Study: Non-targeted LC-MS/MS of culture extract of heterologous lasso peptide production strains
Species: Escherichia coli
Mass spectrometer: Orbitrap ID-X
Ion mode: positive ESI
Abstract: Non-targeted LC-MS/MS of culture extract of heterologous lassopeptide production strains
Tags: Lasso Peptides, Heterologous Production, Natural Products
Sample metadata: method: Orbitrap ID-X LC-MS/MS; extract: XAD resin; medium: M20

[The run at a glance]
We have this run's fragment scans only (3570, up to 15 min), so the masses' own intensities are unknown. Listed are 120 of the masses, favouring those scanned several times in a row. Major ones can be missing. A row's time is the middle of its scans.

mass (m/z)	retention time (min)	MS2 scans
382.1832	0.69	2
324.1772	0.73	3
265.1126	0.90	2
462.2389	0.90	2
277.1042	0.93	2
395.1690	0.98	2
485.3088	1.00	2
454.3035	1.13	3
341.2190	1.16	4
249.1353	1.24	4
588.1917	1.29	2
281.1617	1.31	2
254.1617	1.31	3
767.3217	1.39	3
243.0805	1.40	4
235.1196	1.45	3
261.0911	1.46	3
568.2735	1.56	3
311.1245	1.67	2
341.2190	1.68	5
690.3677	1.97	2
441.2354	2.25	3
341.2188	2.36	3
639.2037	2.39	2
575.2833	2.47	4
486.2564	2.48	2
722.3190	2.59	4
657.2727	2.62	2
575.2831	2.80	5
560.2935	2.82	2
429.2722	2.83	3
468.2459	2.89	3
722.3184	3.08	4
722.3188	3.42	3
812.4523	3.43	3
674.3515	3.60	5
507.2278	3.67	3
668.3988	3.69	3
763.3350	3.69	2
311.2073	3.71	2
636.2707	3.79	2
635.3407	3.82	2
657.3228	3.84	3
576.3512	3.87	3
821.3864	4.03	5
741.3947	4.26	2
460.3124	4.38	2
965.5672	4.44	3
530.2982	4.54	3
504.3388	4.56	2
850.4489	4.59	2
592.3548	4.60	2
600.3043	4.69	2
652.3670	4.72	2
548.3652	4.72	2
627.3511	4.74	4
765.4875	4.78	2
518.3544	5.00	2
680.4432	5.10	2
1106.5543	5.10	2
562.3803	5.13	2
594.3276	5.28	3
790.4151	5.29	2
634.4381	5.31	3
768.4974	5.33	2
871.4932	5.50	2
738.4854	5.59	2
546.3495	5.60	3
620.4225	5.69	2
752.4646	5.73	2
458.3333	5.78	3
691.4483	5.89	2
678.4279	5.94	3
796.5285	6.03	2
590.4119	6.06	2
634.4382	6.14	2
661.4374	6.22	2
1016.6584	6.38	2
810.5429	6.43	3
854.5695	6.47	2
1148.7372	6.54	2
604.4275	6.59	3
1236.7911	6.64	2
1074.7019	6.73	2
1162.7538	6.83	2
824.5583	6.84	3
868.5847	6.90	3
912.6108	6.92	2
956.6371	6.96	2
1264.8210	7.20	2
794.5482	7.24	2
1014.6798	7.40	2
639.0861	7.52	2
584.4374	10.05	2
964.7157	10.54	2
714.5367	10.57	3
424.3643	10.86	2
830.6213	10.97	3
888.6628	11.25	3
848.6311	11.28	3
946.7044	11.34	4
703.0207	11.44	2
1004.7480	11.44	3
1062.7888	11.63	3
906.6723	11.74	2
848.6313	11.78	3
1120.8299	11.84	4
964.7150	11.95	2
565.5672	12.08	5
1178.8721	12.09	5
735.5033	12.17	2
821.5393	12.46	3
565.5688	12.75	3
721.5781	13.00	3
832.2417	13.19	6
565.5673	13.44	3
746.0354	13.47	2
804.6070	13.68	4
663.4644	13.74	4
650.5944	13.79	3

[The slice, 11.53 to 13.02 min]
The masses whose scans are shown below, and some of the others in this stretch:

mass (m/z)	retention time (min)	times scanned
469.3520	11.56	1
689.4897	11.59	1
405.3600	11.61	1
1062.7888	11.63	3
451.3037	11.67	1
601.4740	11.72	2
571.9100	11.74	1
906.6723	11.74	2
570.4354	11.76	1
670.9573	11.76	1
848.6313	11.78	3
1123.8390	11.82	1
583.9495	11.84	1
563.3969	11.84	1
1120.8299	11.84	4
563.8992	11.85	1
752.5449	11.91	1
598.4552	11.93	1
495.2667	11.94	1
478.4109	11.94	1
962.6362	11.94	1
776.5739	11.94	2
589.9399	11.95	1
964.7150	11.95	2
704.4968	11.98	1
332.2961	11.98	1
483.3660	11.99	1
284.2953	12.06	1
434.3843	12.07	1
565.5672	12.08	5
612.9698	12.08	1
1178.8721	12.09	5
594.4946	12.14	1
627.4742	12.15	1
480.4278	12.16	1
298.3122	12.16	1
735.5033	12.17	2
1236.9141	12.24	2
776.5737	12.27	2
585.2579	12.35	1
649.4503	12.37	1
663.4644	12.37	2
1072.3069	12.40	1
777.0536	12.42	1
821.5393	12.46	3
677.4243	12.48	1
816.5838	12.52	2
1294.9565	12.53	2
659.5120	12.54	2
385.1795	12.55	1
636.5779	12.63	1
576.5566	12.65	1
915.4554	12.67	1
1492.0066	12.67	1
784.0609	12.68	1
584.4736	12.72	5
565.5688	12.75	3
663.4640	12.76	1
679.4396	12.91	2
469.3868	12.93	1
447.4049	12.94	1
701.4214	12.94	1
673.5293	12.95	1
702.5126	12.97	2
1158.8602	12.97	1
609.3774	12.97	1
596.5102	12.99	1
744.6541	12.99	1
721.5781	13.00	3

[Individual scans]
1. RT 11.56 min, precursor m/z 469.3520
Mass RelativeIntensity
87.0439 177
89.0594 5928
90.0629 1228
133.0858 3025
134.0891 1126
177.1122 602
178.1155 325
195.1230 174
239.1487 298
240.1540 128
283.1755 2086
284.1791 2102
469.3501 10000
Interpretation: Ion formula probably C25H50NaO6+. (p = 0.53).
Peaks:
- m/z 469.3501 C25H50NaO6+ precursor
- m/z 239.1487 C10H23O6+

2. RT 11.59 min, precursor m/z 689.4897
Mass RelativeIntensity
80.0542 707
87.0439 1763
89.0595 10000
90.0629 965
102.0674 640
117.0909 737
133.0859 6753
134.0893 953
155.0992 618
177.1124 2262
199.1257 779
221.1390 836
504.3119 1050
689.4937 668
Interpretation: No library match. No formula scored well. Low-mass fragments fit 117.0909 C6H13O2+, 89.0595 C4H9O2+, 87.0439 C4H7O2+. Possible markers: 89.0595 (polyethylene glycol unit).

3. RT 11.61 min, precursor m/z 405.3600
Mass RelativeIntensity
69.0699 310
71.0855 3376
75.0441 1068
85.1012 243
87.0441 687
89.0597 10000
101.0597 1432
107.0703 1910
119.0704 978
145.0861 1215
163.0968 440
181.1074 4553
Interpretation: Likely formula C23H48O5 ([M+H]+, ion C23H49O5+). (p = 0.99). Likely class: Glycerolipids.
Peaks:
- m/z 181.1074 C7H17O5+
- m/z 163.0968 C7H15O4+
- m/z 145.0861 C7H13O3+
- m/z 119.0704 C5H11O3+
- m/z 107.0703 C4H11O3+
- m/z 101.0597 C5H9O2+
- m/z 87.0441 C4H7O2+
- m/z 75.0441 C3H7O2+
- m/z 71.0855 C5H11+
Structure candidates for C23H48O5 [M+H]+, most likely first:
- CCCCCCCCCCCCCCCCOCC(O)COCCOCCO (in silico) 0.09
- 3-(3-hexadecoxy-2-methoxypropoxy)propane-1,2-diol, CCCCCCCCCCCCCCCCOCC(COCC(O)CO)OC 0.03
- 1-octoxy-3-[2-(2-octoxyethoxy)ethoxy]propan-2-ol, CCCCCCCCOCCOCCOCC(O)COCCCCCCCC 0.03
- other 0.85

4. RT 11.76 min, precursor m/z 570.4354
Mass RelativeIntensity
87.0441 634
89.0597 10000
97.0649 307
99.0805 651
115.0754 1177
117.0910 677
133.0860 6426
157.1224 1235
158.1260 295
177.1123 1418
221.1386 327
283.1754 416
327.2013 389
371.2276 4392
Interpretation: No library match. No formula scored well. Low-mass fragments fit 157.1224 C9H17O2+, 117.0910 C6H13O2+, 115.0754 C6H11O2+, 99.0805 C6H11O+, 89.0597 C4H9O2+, 87.0441 C4H7O2+. Possible markers: 89.0597 (polyethylene glycol unit).

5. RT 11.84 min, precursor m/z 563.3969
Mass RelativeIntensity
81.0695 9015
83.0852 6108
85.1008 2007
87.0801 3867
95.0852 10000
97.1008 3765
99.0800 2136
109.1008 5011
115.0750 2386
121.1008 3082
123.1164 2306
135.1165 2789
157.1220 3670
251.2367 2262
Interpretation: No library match. Candidate ion formulas, none certain: C33H55O7+ 0.30. Low-mass fragments fit 135.1165 C10H15+, 123.1164 C9H15+, 121.1008 C9H13+, 109.1008 C8H13+, 97.1008 C7H13+, 95.0852 C7H11+, 85.1008 C6H13+, 83.0852 C6H11+, 81.0695 C6H9+.

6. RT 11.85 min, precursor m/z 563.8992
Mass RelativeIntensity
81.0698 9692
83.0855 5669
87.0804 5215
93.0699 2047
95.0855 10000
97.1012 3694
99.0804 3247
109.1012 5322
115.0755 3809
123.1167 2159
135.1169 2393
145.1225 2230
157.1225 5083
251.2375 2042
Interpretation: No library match. No formula scored well. Low-mass fragments fit 157.1225 C9H17O2+, 145.1225 C8H17O2+, 135.1169 C10H15+, 123.1167 C9H15+, 115.0755 C6H11O2+, 109.1012 C8H13+, 99.0804 C6H11O+, 97.1012 C7H13+, 95.0855 C7H11+, 93.0699 C7H9+, 87.0804 C5H11O+, 83.0855 C6H11+, 81.0698 C6H9+.

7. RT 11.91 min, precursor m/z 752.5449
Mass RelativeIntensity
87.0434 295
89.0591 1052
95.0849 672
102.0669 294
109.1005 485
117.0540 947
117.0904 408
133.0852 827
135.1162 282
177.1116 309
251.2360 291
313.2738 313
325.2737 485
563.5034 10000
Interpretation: Lipid: PG 33:1 (C39H75O10P, [M+NH4]+). Only the total of carbons and double bonds is known.
Peaks:
- m/z 563.5034 C36H67O4+
- m/z 325.2737 C20H37O3+
- m/z 117.0904 C6H13O2+
- m/z 117.0540 C5H9O3+
- m/z 109.1005 C8H13+
- m/z 95.0849 C7H11+

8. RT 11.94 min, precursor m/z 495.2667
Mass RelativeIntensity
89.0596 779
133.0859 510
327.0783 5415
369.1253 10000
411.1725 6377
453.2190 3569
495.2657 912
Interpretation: Likely formula C30H39O4P ([M+H]+, ion C30H40O4P+). (p = 0.99).
Peaks:
- m/z 495.2657 C30H40O4P+ precursor
- m/z 453.2190 C27H34O4P+ (loss of C3H6)
- m/z 411.1725 C24H28O4P+ (loss of C6H12)
- m/z 369.1253 C21H22O4P+ (loss of C9H18)
- m/z 327.0783 C18H16O4P+ (loss of C12H24)
Structure candidates for C30H39O4P [M+H]+, most likely first:
- bis[2,6-di(propan-2-yl)phenyl] phenyl phosphate, CC(C)c1cccc(C(C)C)c1OP(=O)(Oc1ccccc1)Oc1c(C(C)C)cccc1C(C)C 0.25
- bis[2,4-di(propan-2-yl)phenyl] phenyl phosphate, CC(C)c1ccc(OP(=O)(Oc2ccccc2)Oc2ccc(C(C)C)cc2C(C)C)c(C(C)C)c1 0.13
- CC(C)c1ccc(OP(=O)(Oc2ccccc2)Oc2ccc(C(C)C)c(C(C)C)c2)cc1C(C)C (in silico) 0.03
- other 0.59

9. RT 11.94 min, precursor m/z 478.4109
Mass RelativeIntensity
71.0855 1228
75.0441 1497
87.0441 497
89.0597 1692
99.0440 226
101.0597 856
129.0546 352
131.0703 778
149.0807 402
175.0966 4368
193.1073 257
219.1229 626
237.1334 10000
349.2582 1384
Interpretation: Likely formula C26H52O6 ([M+NH4]+, ion C26H56NO6+). (p = 0.80).
Peaks:
- m/z 349.2582 C18H37O6+ (loss of C8H19N)
- m/z 237.1334 C10H21O6+
- m/z 219.1229 C10H19O5+
- m/z 175.0966 C8H15O4+
- m/z 149.0807 C6H13O4+
- m/z 131.0703 C6H11O3+
- m/z 101.0597 C5H9O2+
- m/z 87.0441 C4H7O2+
- m/z 75.0441 C3H7O2+
- m/z 71.0855 C5H11+

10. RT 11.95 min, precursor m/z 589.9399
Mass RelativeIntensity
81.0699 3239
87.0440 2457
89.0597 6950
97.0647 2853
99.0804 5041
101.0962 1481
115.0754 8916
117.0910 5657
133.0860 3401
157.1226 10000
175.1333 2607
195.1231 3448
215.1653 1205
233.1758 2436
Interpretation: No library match. No formula scored well. Low-mass fragments fit 157.1226 C9H17O2+, 117.0910 C6H13O2+, 115.0754 C6H11O2+, 101.0962 C6H13O+, 99.0804 C6H11O+, 97.0647 C6H9O+, 89.0597 C4H9O2+, 87.0440 C4H7O2+, 81.0699 C6H9+. Possible markers: 89.0597 (polyethylene glycol unit).

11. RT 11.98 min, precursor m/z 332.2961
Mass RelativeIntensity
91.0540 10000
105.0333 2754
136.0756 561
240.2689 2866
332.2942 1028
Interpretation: Ion formula C22H38NO+; adduct and structure open. (p = 0.98).
Peaks:
- m/z 332.2942 C22H38NO+ precursor
- m/z 240.2689 C16H34N+ (loss of C6H4O)
- m/z 136.0756 C8H10NO+ (loss of C14H28)
- m/z 105.0333 C7H5O+
- m/z 91.0540 C7H7+
Structure candidates for C22H37NO [M+H]+, most likely first:
- 2-phenyl-N-tetradecylacetamide, CCCCCCCCCCCCCCNC(=O)Cc1ccccc1 0.20
- N-Benzylpentadecanamide, CCCCCCCCCCCCCCC(=O)NCc1ccccc1 0.05
- N-pentadecylbenzamide, CCCCCCCCCCCCCCCNC(=O)c1ccccc1 0.04
- other 0.71

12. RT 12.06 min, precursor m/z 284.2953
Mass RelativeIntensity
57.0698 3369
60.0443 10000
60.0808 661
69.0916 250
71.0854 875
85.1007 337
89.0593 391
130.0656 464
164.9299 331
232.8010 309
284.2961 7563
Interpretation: Ion formula C18H38NO+; adduct and structure open. Possibly formed in the source. (p = 1.00).
Peaks:
- m/z 284.2961 C18H38NO+ precursor
- m/z 71.0854 C5H11+
- m/z 60.0808 C3H10N+
- m/z 60.0443 C2H6NO+
- m/z 57.0698 C4H9+

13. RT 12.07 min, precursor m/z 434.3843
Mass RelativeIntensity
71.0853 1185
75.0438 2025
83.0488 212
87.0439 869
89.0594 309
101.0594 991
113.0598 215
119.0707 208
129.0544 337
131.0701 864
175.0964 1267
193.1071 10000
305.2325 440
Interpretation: Ion formula probably C24H52NO5+. This ion alone may not settle the call. (p = 0.76).
Peaks:
- m/z 305.2325 C16H33O5+ (loss of C8H19N)
- m/z 193.1071 C8H17O5+
- m/z 175.0964 C8H15O4+
- m/z 131.0701 C6H11O3+
- m/z 101.0594 C5H9O2+
- m/z 87.0439 C4H7O2+
- m/z 75.0438 C3H7O2+
- m/z 71.0853 C5H11+

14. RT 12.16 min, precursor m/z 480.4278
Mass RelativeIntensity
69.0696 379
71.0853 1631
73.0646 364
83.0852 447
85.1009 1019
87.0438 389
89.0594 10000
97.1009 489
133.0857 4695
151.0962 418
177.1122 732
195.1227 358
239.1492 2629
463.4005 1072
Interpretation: Likely formula C26H54O6 ([M+NH4]+, ion C26H58NO6+). (p = 0.98). Likely class: Organooxygen compounds.
Peaks:
- m/z 463.4005 C26H55O6+ (loss of NH3)
- m/z 239.1492 C10H23O6+
- m/z 151.0962 C6H15O4+
- m/z 97.1009 C7H13+
- m/z 85.1009 C6H13+
- m/z 83.0852 C6H11+
- m/z 71.0853 C5H11+
Structure candidates for C26H54O6 [M+NH4]+, most likely first:
- 2-[2-[2-[2-(2-hexadecoxyethoxy)ethoxy]ethoxy]ethoxy]ethanol, CCCCCCCCCCCCCCCCOCCOCCOCCOCCOCCO 0.48
- other 0.52

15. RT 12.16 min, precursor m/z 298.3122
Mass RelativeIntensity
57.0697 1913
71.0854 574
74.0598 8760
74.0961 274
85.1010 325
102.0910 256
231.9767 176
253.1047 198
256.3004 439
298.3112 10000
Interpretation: Likely formula C19H39NO ([M+H]+, ion C19H40NO+). (p = 0.97).
Peaks:
- m/z 298.3112 C19H40NO+ precursor
- m/z 256.3004 C17H38N+ (loss of C2H2O)
- m/z 74.0598 C3H8NO+
- m/z 71.0854 C5H11+
- m/z 57.0697 C4H9+
Structure candidates for C19H39NO [M+H]+, most likely first:
- N-hexadecyl-N-methylacetamide, CCCCCCCCCCCCCCCCN(C)C(C)=O 0.18
- other 0.82

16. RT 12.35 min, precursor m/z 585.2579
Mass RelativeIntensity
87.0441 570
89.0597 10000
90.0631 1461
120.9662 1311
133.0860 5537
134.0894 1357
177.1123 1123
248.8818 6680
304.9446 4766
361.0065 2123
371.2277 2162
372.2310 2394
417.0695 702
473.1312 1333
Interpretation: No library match. No formula scored well. Low-mass fragments fit 89.0597 C4H9O2+, 87.0441 C4H7O2+. Possible markers: 89.0597 (polyethylene glycol unit).

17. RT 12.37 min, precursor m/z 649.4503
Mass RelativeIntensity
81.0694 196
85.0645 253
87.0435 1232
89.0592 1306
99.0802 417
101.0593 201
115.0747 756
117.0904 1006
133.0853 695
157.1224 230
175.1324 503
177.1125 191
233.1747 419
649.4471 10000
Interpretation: Likely formula C32H66O11 ([M+Na]+, ion C32H66NaO11+). (p = 0.84). Likely class: Organooxygen compounds. This ion alone may not settle the call.
Peaks:
- m/z 649.4471 C32H66NaO11+ precursor
- m/z 233.1747 C12H25O4+
- m/z 177.1125 C8H17O4+
- m/z 175.1324 C9H19O3+
- m/z 157.1224 C9H17O2+
- m/z 117.0904 C6H13O2+
- m/z 115.0747 C6H11O2+
- m/z 101.0593 C5H9O2+
- m/z 99.0802 C6H11O+
- m/z 89.0592 C4H9O2+
- m/z 87.0435 C4H7O2+
- m/z 85.0645 C5H9O+
- m/z 81.0694 C6H9+

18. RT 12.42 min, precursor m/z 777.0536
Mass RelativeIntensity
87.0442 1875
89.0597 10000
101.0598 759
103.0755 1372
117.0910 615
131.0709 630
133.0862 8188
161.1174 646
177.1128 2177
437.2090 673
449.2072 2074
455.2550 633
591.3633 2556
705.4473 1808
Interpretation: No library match. No formula scored well. Low-mass fragments fit 161.1174 C8H17O3+, 131.0709 C6H11O3+, 117.0910 C6H13O2+, 103.0755 C5H11O2+, 101.0598 C5H9O2+, 89.0597 C4H9O2+, 87.0442 C4H7O2+. Possible markers: 89.0597 (polyethylene glycol unit).

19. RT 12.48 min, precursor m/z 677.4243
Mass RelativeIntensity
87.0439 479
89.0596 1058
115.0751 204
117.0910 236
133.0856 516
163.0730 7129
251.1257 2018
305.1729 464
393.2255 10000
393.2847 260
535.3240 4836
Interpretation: Ion formula probably C33H66KO11+. This ion alone may not settle the call.

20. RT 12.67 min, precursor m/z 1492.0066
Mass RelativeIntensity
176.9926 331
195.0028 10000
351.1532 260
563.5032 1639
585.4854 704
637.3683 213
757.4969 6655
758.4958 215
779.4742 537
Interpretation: Ion formula probably C78H150NaO20P2+.
Peaks:
- m/z 195.0028 C3H9NaO6P+

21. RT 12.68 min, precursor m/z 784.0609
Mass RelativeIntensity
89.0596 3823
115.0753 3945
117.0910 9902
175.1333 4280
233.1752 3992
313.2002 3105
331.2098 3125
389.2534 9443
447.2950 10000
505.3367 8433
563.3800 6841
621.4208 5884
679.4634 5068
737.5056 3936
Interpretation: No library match. No formula scored well. Low-mass fragments fit 117.0910 C6H13O2+, 115.0753 C6H11O2+, 89.0596 C4H9O2+. Possible markers: 89.0596 (polyethylene glycol unit).

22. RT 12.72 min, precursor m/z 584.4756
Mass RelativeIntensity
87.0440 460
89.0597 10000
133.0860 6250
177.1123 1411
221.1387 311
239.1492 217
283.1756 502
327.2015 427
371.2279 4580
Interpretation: Likely formula C30H62O9 ([M+NH4]+, ion C30H66NO9+). (p = 0.96). Likely class: Organooxygen compounds.
Peaks:
- m/z 371.2279 C16H35O9+
- m/z 327.2015 C14H31O8+
- m/z 283.1756 C12H27O7+
- m/z 177.1123 C8H17O4+
- m/z 89.0597 C4H9O2+
- m/z 87.0440 C4H7O2+
Structure candidates for C30H62O9 [M+NH4]+, most likely first:
- CCCCCCCCCCCCCCOCCOCCOCCOCCOCCOCCOCCOCCO 0.56
- other 0.44

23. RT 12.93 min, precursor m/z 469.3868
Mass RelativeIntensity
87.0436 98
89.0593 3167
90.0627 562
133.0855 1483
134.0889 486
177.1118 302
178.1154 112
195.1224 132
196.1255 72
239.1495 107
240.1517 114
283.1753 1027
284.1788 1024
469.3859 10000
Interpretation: Likely formula C26H54O5 ([M+Na]+, ion C26H54NaO5+). (p = 0.91). Likely class: Glycerolipids. This ion alone may not settle the call.
Peaks:
- m/z 469.3859 C26H54NaO5+ precursor
- m/z 195.1224 C8H19O5+

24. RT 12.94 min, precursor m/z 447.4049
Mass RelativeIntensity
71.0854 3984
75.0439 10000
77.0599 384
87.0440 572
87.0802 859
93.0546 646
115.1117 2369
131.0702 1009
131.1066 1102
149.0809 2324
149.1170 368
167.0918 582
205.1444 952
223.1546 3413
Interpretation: Appears at about the same time as scan 23, and together they fit one molecule, C26H54O5, as [M+Na]+ there and [M+H]+ here. That would make the ion C26H55O5+.
Peaks:
- m/z 223.1546 C10H23O5+
- m/z 205.1444 C10H21O4+
- m/z 167.0918 C6H15O5+
- m/z 149.0809 C6H13O4+
- m/z 131.1066 C7H15O2+
- m/z 131.0702 C6H11O3+
- m/z 115.1117 C7H15O+
- m/z 93.0546 C3H9O3+
- m/z 87.0802 C5H11O+
- m/z 87.0440 C4H7O2+
- m/z 75.0439 C3H7O2+
- m/z 71.0854 C5H11+

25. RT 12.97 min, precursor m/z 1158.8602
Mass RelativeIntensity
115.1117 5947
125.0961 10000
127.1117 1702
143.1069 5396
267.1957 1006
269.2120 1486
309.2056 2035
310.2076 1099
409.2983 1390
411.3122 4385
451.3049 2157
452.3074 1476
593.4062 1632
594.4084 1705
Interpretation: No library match. No formula scored well. Low-mass fragments fit 143.1069 C8H15O2+, 127.1117 C8H15O+, 125.0961 C8H13O+, 115.1117 C7H15O+.

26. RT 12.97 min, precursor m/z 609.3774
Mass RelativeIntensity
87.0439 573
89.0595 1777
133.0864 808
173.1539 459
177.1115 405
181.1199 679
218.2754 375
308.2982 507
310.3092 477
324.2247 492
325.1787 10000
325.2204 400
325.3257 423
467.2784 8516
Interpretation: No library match. No formula scored well. Low-mass fragments fit 89.0595 C4H9O2+, 87.0439 C4H7O2+. Possible markers: 89.0595 (polyethylene glycol unit).

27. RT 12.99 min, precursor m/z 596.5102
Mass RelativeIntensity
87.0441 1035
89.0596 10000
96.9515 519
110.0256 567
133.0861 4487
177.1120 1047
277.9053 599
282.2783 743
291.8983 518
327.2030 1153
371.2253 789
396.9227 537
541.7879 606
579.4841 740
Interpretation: Likely formula C32H66O8 ([M+NH4]+, ion C32H70NO8+). (p = 0.96). Likely class: Organooxygen compounds.
Peaks:
- m/z 579.4841 C32H67O8+ (loss of NH3)
- m/z 282.2783 C18H36NO+
- m/z 87.0441 C4H7O2+
Structure candidates for C32H66O8 [M+NH4]+, most likely first:
- CCCCCCCCCCCCCCCCCCOCCOCCOCCOCCOCCOCCOCCO 0.52
- other 0.48

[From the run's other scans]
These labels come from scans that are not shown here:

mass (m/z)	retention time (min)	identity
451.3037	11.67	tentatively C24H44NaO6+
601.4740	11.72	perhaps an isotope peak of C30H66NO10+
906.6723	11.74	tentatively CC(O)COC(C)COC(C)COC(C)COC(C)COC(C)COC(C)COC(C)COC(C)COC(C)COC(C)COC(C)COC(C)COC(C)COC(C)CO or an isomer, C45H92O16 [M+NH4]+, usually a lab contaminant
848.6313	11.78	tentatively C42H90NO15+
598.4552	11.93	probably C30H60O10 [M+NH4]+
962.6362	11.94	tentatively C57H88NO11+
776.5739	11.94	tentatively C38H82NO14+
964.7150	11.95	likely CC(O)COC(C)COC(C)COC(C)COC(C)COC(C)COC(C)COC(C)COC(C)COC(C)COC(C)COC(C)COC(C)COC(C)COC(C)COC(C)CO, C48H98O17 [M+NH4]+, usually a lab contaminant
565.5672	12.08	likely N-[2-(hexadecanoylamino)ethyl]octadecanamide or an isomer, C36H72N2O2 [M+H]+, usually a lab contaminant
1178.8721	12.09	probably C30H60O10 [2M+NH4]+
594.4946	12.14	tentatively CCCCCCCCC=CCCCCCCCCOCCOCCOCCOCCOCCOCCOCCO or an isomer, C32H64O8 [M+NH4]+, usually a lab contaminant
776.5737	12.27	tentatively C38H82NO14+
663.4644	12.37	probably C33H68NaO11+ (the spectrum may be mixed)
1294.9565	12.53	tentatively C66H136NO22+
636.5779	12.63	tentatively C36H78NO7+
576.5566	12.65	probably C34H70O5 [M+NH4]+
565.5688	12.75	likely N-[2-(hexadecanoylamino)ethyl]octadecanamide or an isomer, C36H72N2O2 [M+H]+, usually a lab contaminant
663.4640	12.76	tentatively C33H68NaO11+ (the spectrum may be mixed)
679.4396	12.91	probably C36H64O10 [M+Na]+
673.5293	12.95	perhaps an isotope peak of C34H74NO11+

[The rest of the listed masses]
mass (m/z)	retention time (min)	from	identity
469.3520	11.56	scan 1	tentatively C25H50NaO6+
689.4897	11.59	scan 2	not assigned
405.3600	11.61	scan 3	probably C23H48O5 [M+H]+
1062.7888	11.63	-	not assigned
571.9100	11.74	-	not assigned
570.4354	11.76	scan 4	not assigned
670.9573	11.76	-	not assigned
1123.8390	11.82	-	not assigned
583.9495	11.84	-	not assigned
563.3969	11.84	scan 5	not assigned
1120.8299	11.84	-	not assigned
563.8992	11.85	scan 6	not assigned
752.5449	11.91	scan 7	PG 33:1 or its isomer BMP, C39H75O10P [M+NH4]+
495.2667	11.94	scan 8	probably C30H39O4P [M+H]+
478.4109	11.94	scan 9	probably C26H52O6 [M+NH4]+
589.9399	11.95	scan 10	not assigned
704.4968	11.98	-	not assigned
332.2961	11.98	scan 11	C22H38NO+
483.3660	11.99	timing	probably [M+Na]+ of the molecule that gives 478.4109 (C26H52O6)
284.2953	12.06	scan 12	C18H38NO+
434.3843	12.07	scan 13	tentatively C24H52NO5+
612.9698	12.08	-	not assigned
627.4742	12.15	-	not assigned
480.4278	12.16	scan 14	probably C26H54O6 [M+NH4]+
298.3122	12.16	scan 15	probably C19H39NO [M+H]+
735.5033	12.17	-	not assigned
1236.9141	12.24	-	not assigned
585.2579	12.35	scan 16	not assigned
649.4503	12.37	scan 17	probably C32H66O11 [M+Na]+
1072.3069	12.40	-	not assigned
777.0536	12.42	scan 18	not assigned
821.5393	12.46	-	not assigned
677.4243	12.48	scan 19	tentatively C33H66KO11+
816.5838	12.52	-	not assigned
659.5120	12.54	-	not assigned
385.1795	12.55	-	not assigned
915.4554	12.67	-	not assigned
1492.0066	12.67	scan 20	tentatively C78H150NaO20P2+
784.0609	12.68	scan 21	not assigned
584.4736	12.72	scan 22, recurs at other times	probably C30H62O9 [M+NH4]+ (perhaps background, or a peak's tail)
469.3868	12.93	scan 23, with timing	probably [M+Na]+ of the molecule that gives 447.4049 (C26H54O5)
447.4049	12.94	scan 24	probably C26H54O5 [M+H]+
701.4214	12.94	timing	probably [M+2Na-H]+ of the molecule that gives 679.4396 (C36H64O10)
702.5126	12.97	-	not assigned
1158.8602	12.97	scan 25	not assigned
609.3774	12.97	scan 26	not assigned
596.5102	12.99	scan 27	probably C32H66O8 [M+NH4]+
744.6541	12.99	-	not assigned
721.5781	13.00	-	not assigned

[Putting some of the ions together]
- At 11.94 min, 2 masses probably come from one molecule, C26H52O6: 478.4109 [M+NH4]+ and 483.3660 [M+Na]+.
- At 12.91 min, 2 masses probably come from one molecule, C36H64O10: 679.4396 [M+Na]+ and 701.4214 [M+2Na-H]+.
- At 12.94 min, 2 masses probably come from one molecule, C26H54O5: 447.4049 [M+H]+ and 469.3868 [M+Na]+.